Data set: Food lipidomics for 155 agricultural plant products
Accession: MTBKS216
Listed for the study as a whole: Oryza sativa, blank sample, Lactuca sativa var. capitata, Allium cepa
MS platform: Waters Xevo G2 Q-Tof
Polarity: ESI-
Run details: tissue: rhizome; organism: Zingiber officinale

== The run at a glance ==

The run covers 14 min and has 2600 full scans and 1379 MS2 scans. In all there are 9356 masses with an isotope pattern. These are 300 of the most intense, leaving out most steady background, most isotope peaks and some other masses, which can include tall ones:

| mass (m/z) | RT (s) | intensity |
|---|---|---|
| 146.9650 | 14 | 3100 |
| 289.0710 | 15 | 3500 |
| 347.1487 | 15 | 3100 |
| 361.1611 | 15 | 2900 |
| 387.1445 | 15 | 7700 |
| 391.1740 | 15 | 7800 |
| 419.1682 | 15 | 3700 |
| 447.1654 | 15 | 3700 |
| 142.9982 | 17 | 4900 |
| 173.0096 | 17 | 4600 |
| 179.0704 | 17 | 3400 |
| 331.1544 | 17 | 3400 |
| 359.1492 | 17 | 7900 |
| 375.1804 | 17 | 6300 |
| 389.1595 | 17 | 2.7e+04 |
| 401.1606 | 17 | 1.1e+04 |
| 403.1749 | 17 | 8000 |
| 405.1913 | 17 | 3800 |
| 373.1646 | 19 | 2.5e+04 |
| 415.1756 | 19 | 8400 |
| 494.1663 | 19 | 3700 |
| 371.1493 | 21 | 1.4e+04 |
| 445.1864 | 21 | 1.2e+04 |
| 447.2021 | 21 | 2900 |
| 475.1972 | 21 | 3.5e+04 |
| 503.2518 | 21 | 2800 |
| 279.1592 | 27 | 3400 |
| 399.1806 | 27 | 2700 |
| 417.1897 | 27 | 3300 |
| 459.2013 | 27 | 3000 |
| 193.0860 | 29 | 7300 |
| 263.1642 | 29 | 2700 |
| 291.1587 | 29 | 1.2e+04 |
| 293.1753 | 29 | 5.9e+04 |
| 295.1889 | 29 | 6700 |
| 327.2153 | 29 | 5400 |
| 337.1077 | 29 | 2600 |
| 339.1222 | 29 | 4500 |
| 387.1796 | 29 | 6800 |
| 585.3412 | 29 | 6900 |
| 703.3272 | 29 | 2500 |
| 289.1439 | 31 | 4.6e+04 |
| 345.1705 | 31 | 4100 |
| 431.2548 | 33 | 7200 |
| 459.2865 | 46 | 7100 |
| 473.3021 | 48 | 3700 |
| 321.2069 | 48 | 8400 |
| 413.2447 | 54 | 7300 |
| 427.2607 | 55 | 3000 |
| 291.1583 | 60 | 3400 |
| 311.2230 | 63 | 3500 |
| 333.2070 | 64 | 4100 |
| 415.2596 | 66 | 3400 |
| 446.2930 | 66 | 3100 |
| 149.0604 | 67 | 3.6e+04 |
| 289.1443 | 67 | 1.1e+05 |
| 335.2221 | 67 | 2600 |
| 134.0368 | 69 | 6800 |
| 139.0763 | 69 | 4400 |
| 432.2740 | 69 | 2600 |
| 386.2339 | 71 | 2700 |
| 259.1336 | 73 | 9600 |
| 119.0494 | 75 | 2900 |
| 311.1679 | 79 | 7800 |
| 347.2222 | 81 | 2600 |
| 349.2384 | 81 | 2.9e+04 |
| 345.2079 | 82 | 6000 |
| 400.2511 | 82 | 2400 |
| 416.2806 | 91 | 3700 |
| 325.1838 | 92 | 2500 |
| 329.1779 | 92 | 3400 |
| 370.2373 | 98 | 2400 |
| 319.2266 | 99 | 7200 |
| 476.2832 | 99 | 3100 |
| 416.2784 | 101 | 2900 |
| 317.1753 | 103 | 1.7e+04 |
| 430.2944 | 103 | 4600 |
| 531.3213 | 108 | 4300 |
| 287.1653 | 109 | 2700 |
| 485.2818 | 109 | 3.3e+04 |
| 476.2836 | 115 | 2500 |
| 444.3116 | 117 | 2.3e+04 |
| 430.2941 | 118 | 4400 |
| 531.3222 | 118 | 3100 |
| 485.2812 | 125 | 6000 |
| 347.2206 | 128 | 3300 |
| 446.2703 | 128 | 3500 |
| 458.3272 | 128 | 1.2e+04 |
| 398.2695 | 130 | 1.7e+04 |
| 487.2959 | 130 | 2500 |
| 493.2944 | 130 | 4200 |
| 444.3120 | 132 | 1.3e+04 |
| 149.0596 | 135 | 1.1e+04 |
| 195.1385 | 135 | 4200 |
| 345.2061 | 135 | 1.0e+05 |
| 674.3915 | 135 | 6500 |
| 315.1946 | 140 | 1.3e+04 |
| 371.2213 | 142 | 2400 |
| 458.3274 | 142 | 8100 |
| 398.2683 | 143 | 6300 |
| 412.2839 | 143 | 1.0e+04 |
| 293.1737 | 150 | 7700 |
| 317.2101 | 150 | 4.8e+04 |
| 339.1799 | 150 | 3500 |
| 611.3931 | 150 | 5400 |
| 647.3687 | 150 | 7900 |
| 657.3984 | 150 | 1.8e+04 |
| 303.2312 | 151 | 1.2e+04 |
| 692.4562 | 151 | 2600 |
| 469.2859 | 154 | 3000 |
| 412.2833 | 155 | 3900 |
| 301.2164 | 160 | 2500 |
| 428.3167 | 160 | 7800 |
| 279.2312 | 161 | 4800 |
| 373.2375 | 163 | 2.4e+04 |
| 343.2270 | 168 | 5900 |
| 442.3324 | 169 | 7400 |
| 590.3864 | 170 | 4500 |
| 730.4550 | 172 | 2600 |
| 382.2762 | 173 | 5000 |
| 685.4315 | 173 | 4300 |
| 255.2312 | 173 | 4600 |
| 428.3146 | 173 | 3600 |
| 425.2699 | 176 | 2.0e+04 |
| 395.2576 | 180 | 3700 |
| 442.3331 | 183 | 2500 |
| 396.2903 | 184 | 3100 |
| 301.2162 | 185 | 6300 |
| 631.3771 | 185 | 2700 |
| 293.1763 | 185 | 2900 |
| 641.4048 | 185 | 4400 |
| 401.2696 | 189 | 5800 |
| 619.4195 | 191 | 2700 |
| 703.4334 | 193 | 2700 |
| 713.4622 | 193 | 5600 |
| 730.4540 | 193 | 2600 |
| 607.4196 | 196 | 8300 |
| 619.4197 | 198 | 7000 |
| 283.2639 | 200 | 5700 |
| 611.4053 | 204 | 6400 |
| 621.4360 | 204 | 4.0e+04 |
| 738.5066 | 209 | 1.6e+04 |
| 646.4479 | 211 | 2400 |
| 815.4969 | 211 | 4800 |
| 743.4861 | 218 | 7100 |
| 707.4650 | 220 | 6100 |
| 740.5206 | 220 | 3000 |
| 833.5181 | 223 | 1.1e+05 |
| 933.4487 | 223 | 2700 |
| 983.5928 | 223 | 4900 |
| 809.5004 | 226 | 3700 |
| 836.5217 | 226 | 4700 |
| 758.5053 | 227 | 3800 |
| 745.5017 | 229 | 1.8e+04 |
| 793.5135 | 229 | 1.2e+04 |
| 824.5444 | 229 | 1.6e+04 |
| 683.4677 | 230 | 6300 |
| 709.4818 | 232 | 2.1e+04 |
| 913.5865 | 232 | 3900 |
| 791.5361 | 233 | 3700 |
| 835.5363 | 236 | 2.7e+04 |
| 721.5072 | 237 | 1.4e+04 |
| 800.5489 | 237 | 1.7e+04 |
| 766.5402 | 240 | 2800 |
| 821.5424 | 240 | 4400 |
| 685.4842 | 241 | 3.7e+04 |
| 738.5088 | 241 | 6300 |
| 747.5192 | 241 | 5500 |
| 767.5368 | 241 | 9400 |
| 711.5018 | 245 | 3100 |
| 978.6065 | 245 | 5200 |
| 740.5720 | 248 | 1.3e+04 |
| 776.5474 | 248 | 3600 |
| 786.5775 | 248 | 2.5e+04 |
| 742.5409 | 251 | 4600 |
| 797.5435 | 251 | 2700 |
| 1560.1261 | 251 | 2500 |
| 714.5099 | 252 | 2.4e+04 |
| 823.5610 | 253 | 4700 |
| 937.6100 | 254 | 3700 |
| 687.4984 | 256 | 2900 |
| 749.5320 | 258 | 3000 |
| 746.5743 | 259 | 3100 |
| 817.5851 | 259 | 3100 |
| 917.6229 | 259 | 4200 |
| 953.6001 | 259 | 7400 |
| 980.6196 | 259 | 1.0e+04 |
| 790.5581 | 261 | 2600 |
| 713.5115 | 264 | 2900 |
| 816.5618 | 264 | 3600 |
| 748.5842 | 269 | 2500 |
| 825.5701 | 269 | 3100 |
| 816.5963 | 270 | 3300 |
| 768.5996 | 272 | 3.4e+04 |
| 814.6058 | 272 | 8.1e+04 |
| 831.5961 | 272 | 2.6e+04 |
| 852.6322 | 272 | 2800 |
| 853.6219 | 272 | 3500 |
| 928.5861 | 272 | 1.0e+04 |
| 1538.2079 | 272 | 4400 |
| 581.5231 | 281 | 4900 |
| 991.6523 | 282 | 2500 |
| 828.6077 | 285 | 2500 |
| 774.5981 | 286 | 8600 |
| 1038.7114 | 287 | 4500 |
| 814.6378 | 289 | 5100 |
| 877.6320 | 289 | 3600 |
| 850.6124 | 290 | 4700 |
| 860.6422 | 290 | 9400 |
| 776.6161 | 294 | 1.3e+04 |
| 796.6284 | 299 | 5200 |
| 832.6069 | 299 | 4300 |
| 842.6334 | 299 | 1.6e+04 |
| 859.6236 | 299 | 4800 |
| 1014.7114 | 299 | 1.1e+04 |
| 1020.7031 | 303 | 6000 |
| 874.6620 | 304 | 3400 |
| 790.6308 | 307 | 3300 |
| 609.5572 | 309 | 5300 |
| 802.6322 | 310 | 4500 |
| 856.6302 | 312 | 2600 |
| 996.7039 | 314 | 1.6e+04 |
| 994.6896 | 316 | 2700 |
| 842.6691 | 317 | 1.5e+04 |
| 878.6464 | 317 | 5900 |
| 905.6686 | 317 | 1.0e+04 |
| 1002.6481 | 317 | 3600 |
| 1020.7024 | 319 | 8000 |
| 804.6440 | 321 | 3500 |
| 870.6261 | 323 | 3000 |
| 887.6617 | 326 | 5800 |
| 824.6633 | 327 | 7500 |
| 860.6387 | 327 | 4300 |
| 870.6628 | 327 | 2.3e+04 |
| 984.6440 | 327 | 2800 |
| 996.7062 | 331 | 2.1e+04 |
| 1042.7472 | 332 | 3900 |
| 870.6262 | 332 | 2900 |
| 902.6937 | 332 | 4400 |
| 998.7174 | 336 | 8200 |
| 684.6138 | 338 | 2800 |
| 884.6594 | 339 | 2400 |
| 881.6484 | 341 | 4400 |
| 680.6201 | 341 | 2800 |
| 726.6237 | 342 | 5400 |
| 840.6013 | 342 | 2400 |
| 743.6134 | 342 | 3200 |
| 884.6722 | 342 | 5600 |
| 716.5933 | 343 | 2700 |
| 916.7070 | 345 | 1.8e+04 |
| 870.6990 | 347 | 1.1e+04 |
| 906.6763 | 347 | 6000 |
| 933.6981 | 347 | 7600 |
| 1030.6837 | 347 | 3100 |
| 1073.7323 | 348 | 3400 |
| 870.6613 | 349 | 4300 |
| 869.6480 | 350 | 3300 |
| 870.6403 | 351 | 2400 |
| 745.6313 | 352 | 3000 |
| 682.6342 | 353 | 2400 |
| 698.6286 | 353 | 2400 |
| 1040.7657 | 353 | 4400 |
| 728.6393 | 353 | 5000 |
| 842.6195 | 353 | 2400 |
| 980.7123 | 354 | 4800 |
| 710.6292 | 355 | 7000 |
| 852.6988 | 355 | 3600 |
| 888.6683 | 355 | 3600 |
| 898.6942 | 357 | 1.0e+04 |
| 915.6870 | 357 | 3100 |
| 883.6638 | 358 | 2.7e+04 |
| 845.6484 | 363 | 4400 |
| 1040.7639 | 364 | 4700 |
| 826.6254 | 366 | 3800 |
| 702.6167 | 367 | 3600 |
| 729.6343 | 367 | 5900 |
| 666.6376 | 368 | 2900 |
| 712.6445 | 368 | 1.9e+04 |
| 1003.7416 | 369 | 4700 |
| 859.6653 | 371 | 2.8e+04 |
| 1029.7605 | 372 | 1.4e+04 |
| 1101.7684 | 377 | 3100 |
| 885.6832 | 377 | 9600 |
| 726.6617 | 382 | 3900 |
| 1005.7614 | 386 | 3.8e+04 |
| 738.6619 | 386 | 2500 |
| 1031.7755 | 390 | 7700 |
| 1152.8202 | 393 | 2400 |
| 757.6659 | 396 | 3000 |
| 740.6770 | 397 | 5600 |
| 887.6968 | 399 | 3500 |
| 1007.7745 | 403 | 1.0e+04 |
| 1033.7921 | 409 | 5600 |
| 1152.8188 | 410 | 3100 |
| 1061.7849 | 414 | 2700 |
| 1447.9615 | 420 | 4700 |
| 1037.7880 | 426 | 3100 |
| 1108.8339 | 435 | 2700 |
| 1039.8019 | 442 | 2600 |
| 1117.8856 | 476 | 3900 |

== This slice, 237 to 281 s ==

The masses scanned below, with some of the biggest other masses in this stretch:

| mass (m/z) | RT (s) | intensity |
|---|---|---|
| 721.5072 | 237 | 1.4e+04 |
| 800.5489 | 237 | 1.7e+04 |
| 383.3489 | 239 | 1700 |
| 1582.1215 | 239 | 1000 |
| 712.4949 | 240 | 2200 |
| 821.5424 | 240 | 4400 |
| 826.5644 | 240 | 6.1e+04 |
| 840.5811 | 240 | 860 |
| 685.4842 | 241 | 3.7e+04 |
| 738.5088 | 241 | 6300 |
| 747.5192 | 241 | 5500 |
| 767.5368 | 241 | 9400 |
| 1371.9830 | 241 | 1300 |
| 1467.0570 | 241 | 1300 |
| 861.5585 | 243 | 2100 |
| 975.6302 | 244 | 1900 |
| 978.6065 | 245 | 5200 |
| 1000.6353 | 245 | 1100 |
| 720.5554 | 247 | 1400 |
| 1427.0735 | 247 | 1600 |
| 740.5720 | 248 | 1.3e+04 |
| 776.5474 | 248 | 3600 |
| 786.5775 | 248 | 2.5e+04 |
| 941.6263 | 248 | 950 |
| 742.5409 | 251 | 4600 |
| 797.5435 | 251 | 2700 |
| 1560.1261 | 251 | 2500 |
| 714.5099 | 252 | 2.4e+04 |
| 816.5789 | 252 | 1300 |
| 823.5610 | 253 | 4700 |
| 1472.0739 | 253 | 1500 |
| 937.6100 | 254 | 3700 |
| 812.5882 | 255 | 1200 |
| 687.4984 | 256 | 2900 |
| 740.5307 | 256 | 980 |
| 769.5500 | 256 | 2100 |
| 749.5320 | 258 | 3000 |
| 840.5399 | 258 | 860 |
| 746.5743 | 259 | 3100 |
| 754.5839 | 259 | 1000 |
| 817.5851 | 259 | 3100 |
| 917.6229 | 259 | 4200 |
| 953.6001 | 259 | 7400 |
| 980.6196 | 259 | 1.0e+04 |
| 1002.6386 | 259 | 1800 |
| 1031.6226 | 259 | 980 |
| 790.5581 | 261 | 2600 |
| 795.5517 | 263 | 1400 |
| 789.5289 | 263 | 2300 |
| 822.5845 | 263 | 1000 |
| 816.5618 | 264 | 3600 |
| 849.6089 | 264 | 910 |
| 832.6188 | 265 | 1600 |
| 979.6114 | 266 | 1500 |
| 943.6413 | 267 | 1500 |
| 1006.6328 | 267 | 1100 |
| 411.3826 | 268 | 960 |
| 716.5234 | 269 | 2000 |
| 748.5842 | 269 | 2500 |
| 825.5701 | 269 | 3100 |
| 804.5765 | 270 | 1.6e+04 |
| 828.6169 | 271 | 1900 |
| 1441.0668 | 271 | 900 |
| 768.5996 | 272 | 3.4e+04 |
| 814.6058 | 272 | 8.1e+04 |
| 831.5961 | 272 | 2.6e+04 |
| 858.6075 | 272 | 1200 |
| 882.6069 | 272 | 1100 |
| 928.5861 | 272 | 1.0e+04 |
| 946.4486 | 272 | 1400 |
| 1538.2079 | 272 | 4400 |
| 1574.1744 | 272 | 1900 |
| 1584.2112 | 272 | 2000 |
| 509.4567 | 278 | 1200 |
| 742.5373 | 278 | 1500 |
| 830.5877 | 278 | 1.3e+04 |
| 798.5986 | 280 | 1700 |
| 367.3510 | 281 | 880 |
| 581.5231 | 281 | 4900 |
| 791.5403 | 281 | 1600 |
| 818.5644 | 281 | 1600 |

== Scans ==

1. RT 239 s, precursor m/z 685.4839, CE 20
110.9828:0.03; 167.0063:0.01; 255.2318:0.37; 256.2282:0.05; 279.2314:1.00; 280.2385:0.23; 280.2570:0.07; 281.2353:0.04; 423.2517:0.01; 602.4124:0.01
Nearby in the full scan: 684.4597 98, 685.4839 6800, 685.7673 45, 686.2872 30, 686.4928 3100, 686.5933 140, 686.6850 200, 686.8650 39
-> C38H70O8P-; most likely C38H71O8P as [M-H]-. No structure assigned. (p = 0.98). Likely class: Glycerophospholipids.
Fragment ions: 255.2318 C16H31O2-; 279.2314 C18H31O2-

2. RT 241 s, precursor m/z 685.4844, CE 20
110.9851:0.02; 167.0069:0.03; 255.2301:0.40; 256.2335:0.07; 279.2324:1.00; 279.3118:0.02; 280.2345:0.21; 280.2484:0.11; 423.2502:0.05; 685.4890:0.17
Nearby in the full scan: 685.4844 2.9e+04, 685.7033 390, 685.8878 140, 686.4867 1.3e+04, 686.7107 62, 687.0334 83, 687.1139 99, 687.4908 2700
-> C38H70O8P-; most likely C38H71O8P as [M-H]-. No structure assigned. (p = 1.00). Likely class: Glycerophospholipids.
Chance of each structure for C38H71O8P [M-H]-: CCCCCC=CCC=CCCCCCCCC(=O)OCC(COP(=O)(O)OC)OC(=O)CCCCCCCCCCCCCCC (in silico) (0.13); CCCCCCC=CCCCCCCCC(=O)OCC(COP(=O)(O)OC)OC(=O)CCCCCCCC=CCCCCCCCC (0.11); CCCCCCCC=CCCCCCCCC(=O)OCC(COP(=O)(O)OC)OC(=O)CCCCCCCC=CCCCCCCC (0.04); other (0.72)
Fragment ions: 255.2301 C16H31O2-; 279.2324 C18H31O2-; 423.2502 C20H40O7P-; 685.4890 C38H70O8P- precursor

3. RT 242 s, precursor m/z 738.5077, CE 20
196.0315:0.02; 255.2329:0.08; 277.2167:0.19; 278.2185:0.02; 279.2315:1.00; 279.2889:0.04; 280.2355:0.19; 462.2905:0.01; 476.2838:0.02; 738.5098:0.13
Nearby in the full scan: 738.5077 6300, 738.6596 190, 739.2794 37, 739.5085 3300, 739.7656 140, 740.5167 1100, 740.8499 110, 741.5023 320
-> C41H73NO8P-; most likely C41H74NO8P as [M-H]-. No structure assigned. (p = 0.99). Likely class: Glycerophospholipids.
Fragment ions: 255.2329 C16H31O2-; 277.2167 C18H29O2-; 279.2315 C18H31O2-; 738.5098 C41H73NO8P- precursor

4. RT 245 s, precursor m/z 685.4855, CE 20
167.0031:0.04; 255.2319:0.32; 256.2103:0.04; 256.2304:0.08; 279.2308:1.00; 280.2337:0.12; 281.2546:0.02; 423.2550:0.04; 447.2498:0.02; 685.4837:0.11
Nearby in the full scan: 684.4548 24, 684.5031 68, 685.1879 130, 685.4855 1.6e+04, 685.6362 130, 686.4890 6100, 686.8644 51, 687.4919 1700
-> C38H70O8P-; most likely C38H71O8P as [M-H]-. No structure assigned. (p = 1.00). Likely class: Glycerophospholipids.
Chance of each structure for C38H71O8P [M-H]-: CCCCCC=CCC=CCCCCCCCC(=O)OCC(COP(=O)(O)OC)OC(=O)CCCCCCCCCCCCCCC (in silico) (0.13); CCCCCCC=CCCCCCCCC(=O)OCC(COP(=O)(O)OC)OC(=O)CCCCCCCC=CCCCCCCCC (0.11); CCCCCCCC=CCCCCCCCC(=O)OCC(COP(=O)(O)OC)OC(=O)CCCCCCCC=CCCCCCCC (0.04); other (0.72)
Fragment ions: 255.2319 C16H31O2-; 279.2308 C18H31O2-; 423.2550 C20H40O7P-; 685.4837 C38H70O8P- precursor

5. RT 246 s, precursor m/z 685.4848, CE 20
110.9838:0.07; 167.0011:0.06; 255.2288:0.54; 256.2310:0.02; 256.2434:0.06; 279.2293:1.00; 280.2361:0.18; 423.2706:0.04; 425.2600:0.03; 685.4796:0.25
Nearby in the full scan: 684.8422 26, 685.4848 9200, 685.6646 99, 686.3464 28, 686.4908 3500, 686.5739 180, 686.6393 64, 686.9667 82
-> Composition C38H70O8P-; not identified further. This scan alone may not settle the call. Some main peaks are unassigned, so the spectrum may be mixed.

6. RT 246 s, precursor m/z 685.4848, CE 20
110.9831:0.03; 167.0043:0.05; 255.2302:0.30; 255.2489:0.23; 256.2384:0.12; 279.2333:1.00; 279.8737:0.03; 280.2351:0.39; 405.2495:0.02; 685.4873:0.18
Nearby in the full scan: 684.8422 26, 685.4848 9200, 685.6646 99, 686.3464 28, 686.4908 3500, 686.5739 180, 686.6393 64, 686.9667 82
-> C38H70O8P-; most likely C38H71O8P as [M-H]-. No structure assigned. (p = 0.97).
Chance of each structure for C38H71O8P [M-H]-: CCCCCC=CCC=CCCCCCCCC(=O)OCC(COP(=O)(O)OC)OC(=O)CCCCCCCCCCCCCCC (in silico) (0.13); CCCCCCC=CCCCCCCCC(=O)OCC(COP(=O)(O)OC)OC(=O)CCCCCCCC=CCCCCCCCC (0.11); CCCCCCCC=CCCCCCCCC(=O)OCC(COP(=O)(O)OC)OC(=O)CCCCCCCC=CCCCCCCC (0.04); other (0.72)
Fragment ions: 255.2302 C16H31O2-; 279.2333 C18H31O2-; 685.4873 C38H70O8P- precursor

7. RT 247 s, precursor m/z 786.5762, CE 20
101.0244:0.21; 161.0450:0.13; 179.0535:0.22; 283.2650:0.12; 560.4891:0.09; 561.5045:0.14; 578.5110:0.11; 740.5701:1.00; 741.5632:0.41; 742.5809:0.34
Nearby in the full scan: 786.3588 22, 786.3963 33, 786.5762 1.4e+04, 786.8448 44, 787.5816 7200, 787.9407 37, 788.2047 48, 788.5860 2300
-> Composition C43H80NO11-; not identified further. (p = 0.98). Likely class: Sphingolipids.
Fragment ions: 101.0244 C4H5O3-; 161.0450 C6H9O5-; 283.2650 C18H35O2-; 560.4891 C32H66NO6-; 578.5110 C36H68NO4-; 740.5701 C42H78NO9- (loss of CH2O2); 742.5809 C42H80NO9- (loss of CO2)

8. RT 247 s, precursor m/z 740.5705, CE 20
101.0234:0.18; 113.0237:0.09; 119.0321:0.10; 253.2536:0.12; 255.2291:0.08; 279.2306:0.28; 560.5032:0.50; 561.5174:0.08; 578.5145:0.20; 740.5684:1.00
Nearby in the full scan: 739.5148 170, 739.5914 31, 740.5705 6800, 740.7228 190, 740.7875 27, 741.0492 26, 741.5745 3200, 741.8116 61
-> Comes out with scan 7, and the two masses fit one molecule, C42H79NO9, as [M+HCOO]- there and [M-H]- here. A weak lead: HexCer 36:2;O3, C42H79NO9, [M-H]-. This ion alone may not settle the call. (p = 0.66).
Fragment ions: 101.0234 C4H5O3-; 113.0237 C5H5O3-; 253.2536 C17H33O-; 279.2306 C18H31O2-; 560.5032 C36H66NO3-; 578.5145 C36H68NO4-; 740.5684 C42H78NO9- precursor

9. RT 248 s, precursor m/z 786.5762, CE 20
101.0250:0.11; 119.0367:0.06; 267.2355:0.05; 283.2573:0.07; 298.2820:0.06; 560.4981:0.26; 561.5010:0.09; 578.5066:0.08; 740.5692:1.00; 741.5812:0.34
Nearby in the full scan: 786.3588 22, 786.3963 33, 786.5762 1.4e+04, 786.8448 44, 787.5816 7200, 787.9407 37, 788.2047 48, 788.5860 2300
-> Appears at about the same time as scan 8, and together they fit one molecule, C42H79NO9, as [M-H]- there and [M+HCOO]- here. So this ion is probably C43H80NO11-.
Fragment ions: 101.0250 C4H5O3-; 119.0367 C4H7O4-; 267.2355 C17H31O2-; 740.5692 C42H78NO9- (loss of CH2O2)

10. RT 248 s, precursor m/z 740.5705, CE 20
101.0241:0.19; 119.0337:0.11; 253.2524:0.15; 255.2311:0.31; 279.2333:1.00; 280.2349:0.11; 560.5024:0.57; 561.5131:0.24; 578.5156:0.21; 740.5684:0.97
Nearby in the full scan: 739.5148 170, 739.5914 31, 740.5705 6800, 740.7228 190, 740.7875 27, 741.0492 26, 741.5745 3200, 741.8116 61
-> Comes out with scan 7, and together they fit one molecule, C42H79NO9, as [M+HCOO]- there and [M-H]- here. The ion is then C42H78NO9-.
Fragment ions: 101.0241 C4H5O3-; 119.0337 C4H7O4-; 253.2524 C17H33O-; 255.2311 C16H31O2-; 279.2333 C18H31O2-; 560.5024 C36H66NO3-; 561.5131 C33H69O6-; 578.5156 C36H68NO4-; 740.5684 C42H78NO9- precursor

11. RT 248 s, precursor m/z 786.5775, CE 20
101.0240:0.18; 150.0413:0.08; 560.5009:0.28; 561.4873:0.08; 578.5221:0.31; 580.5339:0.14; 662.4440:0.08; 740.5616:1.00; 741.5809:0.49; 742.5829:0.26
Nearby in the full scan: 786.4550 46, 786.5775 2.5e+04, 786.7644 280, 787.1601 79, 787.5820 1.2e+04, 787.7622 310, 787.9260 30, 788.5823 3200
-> Comes out with scan 8, and together they fit one molecule, C42H79NO9, as [M-H]- there and [M+HCOO]- here. So this ion is probably C43H80NO11-.
Fragment ions: 101.0240 C4H5O3-; 150.0413 C4H8NO5-; 560.5009 C36H66NO3-; 561.4873 C36H65O4-; 580.5339 C36H70NO4-; 662.4440 C34H64NO11-; 740.5616 C42H78NO9- (loss of CH2O2); 742.5829 C42H80NO9- (loss of CO2)

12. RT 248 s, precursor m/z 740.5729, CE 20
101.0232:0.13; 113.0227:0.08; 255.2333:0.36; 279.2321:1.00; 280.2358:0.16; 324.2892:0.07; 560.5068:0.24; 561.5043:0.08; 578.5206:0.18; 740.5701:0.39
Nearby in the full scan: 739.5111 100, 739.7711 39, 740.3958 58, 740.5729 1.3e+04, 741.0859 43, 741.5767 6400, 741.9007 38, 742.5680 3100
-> Elutes with scan 7, and together they fit one molecule, C42H79NO9, as [M+HCOO]- there and [M-H]- here. The ion is then C42H78NO9-.
Fragment ions: 101.0232 C4H5O3-; 113.0227 C5H5O3-; 255.2333 C16H31O2-; 279.2321 C18H31O2-; 324.2892 C20H38NO2-; 560.5068 C36H66NO3-; 578.5206 C36H68NO4-; 740.5701 C42H78NO9- precursor

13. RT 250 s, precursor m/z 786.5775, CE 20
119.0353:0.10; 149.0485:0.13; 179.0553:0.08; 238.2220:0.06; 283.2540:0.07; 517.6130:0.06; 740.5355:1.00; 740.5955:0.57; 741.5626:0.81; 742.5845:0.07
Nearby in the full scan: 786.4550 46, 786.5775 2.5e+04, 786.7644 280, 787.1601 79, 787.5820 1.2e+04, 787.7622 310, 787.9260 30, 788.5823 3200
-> Comes out with scan 8, and the two masses fit one molecule, C42H79NO9, as [M-H]- there and [M+HCOO]- here. That would make the ion C43H80NO11-.

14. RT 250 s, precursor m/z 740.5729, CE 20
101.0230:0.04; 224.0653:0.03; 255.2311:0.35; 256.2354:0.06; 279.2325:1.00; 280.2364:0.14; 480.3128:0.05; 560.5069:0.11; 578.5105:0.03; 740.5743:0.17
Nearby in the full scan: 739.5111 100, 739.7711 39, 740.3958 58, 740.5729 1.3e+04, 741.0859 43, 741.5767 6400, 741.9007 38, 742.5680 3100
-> Appears at about the same time as scan 7, and together they fit one molecule, C42H79NO9, as [M+HCOO]- there and [M-H]- here. That would make the ion C42H78NO9-.
Fragment ions: 255.2311 C16H31O2-; 279.2325 C18H31O2-; 480.3128 C23H46NO9-; 560.5069 C36H66NO3-; 740.5743 C42H78NO9- precursor

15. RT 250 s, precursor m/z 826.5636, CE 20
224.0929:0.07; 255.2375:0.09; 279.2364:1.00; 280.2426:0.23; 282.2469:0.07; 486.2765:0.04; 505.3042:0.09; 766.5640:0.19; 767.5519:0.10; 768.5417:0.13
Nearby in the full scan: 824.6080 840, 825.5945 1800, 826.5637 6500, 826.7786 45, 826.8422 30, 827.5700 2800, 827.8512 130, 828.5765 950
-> C45H81NO10P-; most likely C44H80NO8P as [M+HCOO]-. No structure assigned. (p = 0.87). Likely class: Glycerophospholipids.
Fragment ions: 224.0929 C11H14NO4-; 767.5519 C44H80O8P- (loss of CHNO2)

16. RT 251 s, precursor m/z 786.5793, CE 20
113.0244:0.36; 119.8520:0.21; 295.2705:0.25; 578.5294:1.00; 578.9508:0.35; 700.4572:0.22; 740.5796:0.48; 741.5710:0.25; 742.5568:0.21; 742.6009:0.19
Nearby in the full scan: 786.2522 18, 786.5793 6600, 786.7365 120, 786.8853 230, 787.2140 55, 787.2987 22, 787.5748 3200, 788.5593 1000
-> Elutes with scan 8, and together they fit one molecule, C42H79NO9, as [M-H]- there and [M+HCOO]- here. That would make the ion C43H80NO11-.
Fragment ions: 113.0244 C5H5O3-; 578.5294 C40H68NO-; 700.4572 C37H66NO11- (loss of C6H14)

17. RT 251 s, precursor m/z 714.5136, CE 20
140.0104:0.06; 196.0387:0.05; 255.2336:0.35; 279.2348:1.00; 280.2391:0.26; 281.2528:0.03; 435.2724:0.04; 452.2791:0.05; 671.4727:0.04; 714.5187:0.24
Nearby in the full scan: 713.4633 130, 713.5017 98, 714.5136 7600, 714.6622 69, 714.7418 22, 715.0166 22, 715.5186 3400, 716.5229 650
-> C39H73NO8P-; most likely C39H74NO8P as [M-H]-. No structure assigned. (p = 0.99). Likely class: Glycerophospholipids.
Fragment ions: 140.0104 C2H7NO4P-; 255.2336 C16H31O2-; 279.2348 C18H31O2-; 452.2791 C21H43NO7P-

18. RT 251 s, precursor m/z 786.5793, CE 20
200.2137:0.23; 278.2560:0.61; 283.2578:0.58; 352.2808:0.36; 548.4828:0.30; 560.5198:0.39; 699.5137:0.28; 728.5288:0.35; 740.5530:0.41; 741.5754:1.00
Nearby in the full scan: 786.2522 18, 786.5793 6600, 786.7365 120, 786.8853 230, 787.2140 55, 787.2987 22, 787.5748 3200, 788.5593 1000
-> Elutes with scan 8, and the two masses fit one molecule, C42H79NO9, as [M-H]- there and [M+HCOO]- here. That would make the ion C43H80NO11-.
Fragment ions: 728.5288 C40H74NO10- (loss of C3H6O)

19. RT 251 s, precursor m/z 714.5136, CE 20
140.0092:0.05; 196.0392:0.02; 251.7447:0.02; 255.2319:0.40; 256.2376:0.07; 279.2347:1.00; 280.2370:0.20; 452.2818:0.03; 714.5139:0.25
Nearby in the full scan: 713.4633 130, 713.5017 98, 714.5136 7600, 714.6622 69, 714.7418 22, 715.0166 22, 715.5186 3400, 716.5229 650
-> C39H73NO8P-; most likely C39H74NO8P as [M-H]-. No structure assigned. (p = 1.00).
Fragment ions: 255.2319 C16H31O2-; 279.2347 C18H31O2-; 714.5139 C39H73NO8P- precursor

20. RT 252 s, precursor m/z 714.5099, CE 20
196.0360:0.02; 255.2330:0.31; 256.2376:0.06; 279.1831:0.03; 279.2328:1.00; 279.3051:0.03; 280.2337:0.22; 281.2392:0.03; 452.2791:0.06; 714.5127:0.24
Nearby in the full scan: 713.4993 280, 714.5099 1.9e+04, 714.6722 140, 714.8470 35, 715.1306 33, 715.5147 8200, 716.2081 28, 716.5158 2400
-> [M-H]- of PE 16:0_18:2, C39H74NO8P (rule-based lipid annotation).
Fragment ions: 255.2330 C16H31O2-; 279.2328 C18H31O2-; 452.2791 C21H43NO7P-; 714.5127 C39H73NO8P- precursor

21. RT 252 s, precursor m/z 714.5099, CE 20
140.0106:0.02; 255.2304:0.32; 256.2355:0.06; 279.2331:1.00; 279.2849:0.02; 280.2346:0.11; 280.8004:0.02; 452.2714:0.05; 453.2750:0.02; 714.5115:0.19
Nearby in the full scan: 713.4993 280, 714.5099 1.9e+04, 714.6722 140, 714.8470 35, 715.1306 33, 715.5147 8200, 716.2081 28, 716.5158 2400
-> [M-H]- of PE 16:0_18:2, C39H74NO8P (rule-based lipid annotation).
Fragment ions: 255.2304 C16H31O2-; 279.2331 C18H31O2-; 714.5115 C39H73NO8P- precursor

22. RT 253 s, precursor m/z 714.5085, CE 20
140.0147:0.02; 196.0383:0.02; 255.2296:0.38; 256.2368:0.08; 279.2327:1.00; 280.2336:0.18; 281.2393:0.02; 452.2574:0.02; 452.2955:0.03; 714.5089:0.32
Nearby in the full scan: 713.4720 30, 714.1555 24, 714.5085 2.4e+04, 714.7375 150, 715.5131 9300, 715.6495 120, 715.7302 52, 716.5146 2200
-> PE 16:0_18:2, C39H74NO8P, [M-H]-; phosphatidylethanolamine by its class-specific fragments. Chain lengths come from the fragments; sn-positions and double-bond positions are open.
Fragment ions: 279.2327 C18H31O2-; 714.5089 C39H73NO8P- precursor

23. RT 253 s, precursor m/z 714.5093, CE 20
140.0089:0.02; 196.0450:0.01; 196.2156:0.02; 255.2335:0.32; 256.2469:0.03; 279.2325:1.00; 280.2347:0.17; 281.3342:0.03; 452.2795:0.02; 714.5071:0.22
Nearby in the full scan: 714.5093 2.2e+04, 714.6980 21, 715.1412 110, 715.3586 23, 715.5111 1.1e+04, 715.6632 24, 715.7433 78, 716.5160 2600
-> C39H73NO8P-; most likely C39H74NO8P as [M-H]-. No structure assigned. (p = 1.00). Likely class: Glycerophospholipids.
Fragment ions: 255.2335 C16H31O2-; 279.2325 C18H31O2-; 714.5071 C39H73NO8P- precursor

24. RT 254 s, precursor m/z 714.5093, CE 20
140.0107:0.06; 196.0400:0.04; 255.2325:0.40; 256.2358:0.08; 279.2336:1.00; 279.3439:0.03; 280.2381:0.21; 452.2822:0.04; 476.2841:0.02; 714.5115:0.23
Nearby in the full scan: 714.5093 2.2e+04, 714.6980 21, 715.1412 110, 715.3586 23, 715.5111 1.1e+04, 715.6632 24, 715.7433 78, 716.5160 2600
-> The fragments point to phosphatidylethanolamine: PE 16:0_18:2, C39H74NO8P, [M-H]-. Chain lengths come from the fragments; sn-positions and double-bond positions are open.
Fragment ions: 140.0107 C2H7NO4P-; 255.2325 C16H31O2-; 279.2336 C18H31O2-; 714.5115 C39H73NO8P- precursor

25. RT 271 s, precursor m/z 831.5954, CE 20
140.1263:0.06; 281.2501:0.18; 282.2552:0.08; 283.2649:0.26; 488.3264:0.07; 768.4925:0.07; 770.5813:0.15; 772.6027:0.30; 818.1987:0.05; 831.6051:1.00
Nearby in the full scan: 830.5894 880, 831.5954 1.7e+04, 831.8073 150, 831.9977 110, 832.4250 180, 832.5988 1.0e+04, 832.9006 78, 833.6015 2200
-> Tentative composition C45H85NO10P-. What was isolated is the M+1 isotope of that ion.

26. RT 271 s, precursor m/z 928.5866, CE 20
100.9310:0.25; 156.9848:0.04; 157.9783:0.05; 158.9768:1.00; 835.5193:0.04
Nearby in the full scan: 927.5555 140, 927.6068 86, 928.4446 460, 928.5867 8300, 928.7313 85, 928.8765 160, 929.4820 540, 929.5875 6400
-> Tentative composition C47H85F3NO13-. This ion alone may not settle the call. (p = 0.88).
Fragment ions: 835.5193 C44H74F3O11-

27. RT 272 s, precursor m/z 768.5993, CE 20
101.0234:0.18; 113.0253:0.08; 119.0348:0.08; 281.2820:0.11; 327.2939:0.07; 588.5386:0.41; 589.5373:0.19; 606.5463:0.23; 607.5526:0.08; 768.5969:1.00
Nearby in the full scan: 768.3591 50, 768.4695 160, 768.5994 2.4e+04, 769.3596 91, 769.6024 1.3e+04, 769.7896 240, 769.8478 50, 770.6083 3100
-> Composition C44H82NO9-; not identified further. (p = 0.99).
Fragment ions: 101.0234 C4H5O3-; 113.0253 C5H5O3-; 119.0348 C4H7O4-; 281.2820 C19H37O-; 588.5386 C38H70NO3-; 606.5463 C38H72NO4-; 768.5969 C44H82NO9- precursor

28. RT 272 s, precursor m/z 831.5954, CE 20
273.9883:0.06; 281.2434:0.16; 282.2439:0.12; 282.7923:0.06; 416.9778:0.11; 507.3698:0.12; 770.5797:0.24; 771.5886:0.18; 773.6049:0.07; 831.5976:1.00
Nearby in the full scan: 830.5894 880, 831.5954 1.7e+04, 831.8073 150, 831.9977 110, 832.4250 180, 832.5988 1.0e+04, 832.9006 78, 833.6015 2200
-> Appears at about the same time as scan 27, and the two masses fit one molecule, C44H83NO9, as [M-H]- there and [M+NO3]- here. Without that clue: Composition C45H85NO10P-; not identified further. (p = 0.96) Likely class: Glycerophospholipids. What was isolated is the M+1 isotope of that ion.

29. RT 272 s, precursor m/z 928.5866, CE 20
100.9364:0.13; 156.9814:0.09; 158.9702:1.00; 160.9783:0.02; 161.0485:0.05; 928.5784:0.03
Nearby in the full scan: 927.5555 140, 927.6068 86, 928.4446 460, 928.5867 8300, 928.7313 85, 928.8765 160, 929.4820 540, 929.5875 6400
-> Tentative composition C47H85F3NO13-. This ion alone may not settle the call. Some main peaks are unassigned, so the spectrum may be mixed.

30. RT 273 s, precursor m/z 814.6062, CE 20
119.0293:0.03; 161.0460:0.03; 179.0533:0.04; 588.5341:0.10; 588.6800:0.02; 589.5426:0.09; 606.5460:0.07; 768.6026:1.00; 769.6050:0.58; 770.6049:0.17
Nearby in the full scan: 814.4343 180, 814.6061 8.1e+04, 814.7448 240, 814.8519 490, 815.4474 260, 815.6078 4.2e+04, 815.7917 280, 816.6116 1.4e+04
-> Appears at about the same time as scan 27, and together they fit one molecule, C44H83NO9, as [M-H]- there and [M+HCOO]- here. That would make the ion C45H84NO11-.
Fragment ions: 588.5341 C38H70NO3-; 589.5426 C35H73O6-; 606.5460 C38H72NO4-; 768.6026 C44H82NO9- (loss of CH2O2)

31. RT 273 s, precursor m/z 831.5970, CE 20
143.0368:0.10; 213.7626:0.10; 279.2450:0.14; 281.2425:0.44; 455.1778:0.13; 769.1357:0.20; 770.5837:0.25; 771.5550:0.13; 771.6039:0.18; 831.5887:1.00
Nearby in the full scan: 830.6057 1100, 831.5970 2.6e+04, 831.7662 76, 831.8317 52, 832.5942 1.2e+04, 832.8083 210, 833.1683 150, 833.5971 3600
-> Elutes with scan 27, and together they fit one molecule, C44H83NO9, as [M-H]- there and [M+NO3]- here. Without that clue: Composition C45H85NO10P-; not identified further. What was isolated is the M+1 isotope of that ion.

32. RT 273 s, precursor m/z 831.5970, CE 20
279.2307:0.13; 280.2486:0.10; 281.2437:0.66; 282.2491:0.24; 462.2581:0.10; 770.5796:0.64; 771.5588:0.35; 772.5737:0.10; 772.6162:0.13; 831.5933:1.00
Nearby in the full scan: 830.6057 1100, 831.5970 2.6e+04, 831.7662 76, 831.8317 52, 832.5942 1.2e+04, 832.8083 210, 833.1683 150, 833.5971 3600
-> Elutes with scan 27, and the two masses fit one molecule, C44H83NO9, as [M-H]- there and [M+NO3]- here. Going by this scan only: Tentative composition C45H85NO10P-. What was isolated is the M+1 isotope of that ion.

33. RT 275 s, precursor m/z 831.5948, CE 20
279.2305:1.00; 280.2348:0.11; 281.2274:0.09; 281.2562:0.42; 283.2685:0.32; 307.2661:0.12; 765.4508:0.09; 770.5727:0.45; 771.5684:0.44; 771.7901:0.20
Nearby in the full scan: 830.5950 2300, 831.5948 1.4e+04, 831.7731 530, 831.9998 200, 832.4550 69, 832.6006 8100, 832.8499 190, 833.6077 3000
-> Elutes with scan 27, and the two masses fit one molecule, C44H83NO9, as [M-H]- there and [M+NO3]- here. Without that clue: Lipid PC 36:2 (C44H84NO8P, [M+HCOO]-); chains and positions are not fixed. What was isolated is the M+1 isotope of that ion. (p = 0.92)

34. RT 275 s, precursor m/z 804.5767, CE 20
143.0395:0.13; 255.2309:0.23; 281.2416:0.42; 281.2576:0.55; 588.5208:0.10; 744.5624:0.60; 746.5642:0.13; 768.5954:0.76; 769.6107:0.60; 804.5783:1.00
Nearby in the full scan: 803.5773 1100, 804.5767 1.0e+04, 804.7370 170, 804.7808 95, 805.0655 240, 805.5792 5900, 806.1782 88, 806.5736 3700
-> Tentative composition C43H83NO10P-.

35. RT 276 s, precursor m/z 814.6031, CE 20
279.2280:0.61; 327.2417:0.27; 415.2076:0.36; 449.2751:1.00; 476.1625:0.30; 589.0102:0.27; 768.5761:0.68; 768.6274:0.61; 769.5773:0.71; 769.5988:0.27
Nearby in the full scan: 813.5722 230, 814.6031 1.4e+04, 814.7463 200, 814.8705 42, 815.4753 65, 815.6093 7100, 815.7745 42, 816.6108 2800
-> Comes out with scan 27, and together they fit one molecule, C44H83NO9, as [M-H]- there and [M+HCOO]- here. The ion is then C45H84NO11-.
Fragment ions: 449.2751 C22H41O9-; 769.5773 C44H81O10- (loss of CH3NO)

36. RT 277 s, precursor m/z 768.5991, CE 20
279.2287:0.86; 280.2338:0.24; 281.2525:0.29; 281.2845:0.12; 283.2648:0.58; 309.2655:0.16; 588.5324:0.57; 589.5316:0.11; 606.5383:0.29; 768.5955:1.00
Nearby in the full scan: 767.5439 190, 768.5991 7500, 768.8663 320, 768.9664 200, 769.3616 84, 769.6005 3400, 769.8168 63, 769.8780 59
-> Tentative composition C44H82NO9-. This ion alone may not settle the call. (p = 0.90).
Fragment ions: 281.2845 C19H37O-; 283.2648 C18H35O2-; 588.5324 C38H70NO3-; 589.5316 C42H69O-; 768.5955 C44H82NO9- precursor

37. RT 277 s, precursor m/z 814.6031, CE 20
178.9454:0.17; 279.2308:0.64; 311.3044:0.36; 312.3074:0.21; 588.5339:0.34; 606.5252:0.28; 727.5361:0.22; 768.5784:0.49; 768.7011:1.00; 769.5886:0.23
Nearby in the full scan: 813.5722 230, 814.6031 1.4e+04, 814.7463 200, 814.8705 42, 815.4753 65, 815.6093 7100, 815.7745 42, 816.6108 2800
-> Elutes with scan 27, and the two masses fit one molecule, C44H83NO9, as [M-H]- there and [M+HCOO]- here. That would make the ion C45H84NO11-.
Fragment ions: 279.2308 C18H31O2-; 588.5339 C38H70NO3-; 606.5252 C34H72NO7-; 727.5361 C41H75O10- (loss of C4H9NO); 769.5886 C44H81O10- (loss of CH3NO)

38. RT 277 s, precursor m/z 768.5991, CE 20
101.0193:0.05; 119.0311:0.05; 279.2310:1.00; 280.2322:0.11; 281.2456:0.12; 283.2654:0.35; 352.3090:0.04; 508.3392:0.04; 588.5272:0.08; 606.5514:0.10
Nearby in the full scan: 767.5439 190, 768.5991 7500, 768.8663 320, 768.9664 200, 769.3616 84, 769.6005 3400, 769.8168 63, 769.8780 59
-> C44H82NO9-; most likely C44H83NO9 as [M-H]-. No structure assigned. This scan alone may not settle the call. (p = 0.70).
Fragment ions: 279.2310 C18H31O2-; 281.2456 C18H33O2-; 283.2654 C18H35O2-; 606.5514 C38H72NO4-

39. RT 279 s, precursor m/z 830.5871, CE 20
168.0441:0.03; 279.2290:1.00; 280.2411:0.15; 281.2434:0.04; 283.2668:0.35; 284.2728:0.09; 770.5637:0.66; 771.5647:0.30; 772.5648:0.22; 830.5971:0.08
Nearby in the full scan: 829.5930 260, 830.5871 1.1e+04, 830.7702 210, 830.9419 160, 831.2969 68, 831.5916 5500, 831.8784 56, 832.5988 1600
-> The fragments point to phosphatidylcholine: PC 18:0_18:2, C44H84NO8P, [M+HCOO]-.
Fragment ions: 283.2668 C18H35O2-; 770.5637 C43H81NO8P- (loss of C2H4O2); 830.5971 C45H85NO10P- precursor

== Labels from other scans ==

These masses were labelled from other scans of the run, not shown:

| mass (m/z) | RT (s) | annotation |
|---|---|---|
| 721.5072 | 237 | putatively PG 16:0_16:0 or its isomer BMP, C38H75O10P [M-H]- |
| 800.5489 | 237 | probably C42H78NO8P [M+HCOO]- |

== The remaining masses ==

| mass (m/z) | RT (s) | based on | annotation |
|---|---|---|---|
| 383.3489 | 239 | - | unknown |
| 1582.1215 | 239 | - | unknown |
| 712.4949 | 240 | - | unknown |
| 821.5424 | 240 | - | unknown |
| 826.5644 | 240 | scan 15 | probably C44H80NO8P [M+HCOO]- |
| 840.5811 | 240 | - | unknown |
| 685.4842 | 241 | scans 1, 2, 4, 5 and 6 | probably C38H71O8P [M-H]- |
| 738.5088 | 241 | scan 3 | probably C41H74NO8P [M-H]- |
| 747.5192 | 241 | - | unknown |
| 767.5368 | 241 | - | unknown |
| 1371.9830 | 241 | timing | probably [2M-H]- of the molecule that gives 685.4842 (C38H71O8P) |
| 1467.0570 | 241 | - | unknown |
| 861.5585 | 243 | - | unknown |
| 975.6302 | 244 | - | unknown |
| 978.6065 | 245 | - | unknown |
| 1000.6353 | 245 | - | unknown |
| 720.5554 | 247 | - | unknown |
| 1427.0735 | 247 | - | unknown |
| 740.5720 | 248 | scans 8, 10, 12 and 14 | tentatively HexCer 36:2;O3, C42H79NO9 [M-H]- |
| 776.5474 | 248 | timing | probably [M+Cl]- of the molecule that gives 740.5720 (tentatively HexCer 36:2;O3) |
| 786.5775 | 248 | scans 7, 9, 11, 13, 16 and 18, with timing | probably [M+HCOO]- of the molecule that gives 740.5720 (tentatively HexCer 36:2;O3) |
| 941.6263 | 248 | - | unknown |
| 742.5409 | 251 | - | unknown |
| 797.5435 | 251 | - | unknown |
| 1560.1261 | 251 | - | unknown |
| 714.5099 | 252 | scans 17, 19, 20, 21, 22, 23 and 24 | PE 16:0_18:2, C39H74NO8P [M-H]- |
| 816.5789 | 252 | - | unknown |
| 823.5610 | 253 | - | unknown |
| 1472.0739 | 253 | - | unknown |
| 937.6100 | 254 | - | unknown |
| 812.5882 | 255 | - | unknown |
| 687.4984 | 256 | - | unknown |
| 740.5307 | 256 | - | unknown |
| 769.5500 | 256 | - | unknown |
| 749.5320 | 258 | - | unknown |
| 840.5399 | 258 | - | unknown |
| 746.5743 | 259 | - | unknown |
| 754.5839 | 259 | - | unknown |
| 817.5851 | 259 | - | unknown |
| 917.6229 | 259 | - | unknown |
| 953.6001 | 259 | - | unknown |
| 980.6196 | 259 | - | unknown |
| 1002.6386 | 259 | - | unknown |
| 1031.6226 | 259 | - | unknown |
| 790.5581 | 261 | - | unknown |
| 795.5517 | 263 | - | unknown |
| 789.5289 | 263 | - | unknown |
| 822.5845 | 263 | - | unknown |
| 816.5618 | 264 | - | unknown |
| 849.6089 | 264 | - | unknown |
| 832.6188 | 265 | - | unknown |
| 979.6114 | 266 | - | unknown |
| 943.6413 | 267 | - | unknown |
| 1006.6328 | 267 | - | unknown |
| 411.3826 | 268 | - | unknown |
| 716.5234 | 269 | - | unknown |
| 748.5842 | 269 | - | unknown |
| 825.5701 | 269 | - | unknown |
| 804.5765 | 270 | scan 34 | tentatively C43H83NO10P- |
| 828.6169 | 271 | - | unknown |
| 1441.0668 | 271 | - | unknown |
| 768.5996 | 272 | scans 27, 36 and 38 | probably C44H83NO9 [M-H]- |
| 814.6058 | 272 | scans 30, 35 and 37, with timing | probably [M+HCOO]- of the molecule that gives 768.5996 (C44H83NO9) |
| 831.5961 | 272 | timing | probably [M+NO3]- of the molecule that gives 768.5996 (C44H83NO9) |
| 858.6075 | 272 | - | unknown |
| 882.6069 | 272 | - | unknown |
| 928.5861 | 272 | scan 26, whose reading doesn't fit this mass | unknown |
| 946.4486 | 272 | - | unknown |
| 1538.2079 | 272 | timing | probably [2M-H]- of the molecule that gives 768.5996 (C44H83NO9) |
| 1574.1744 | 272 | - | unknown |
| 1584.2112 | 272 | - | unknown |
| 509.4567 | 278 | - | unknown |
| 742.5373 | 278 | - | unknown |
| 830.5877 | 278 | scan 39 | PC 18:0_18:2, C44H84NO8P [M+HCOO]- |
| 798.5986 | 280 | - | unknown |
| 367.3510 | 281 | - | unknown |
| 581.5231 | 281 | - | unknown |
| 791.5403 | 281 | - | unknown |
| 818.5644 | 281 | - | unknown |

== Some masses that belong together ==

- At 241 s, 2 masses probably come from one molecule, C38H71O8P: 685.4842 [M-H]- and 1371.9830 [2M-H]-.
- At 248 s, 3 masses probably come from one molecule, tentatively HexCer 36:2;O3 (C42H79NO9): 740.5720 [M-H]-, 786.5775 [M+HCOO]- and 776.5474 [M+Cl]-.
- At 272 s, 4 masses probably come from one molecule, C44H83NO9: 768.5996 [M-H]-, 814.6058 [M+HCOO]-, 831.5961 [M+NO3]- and 1538.2079 [2M-H]-.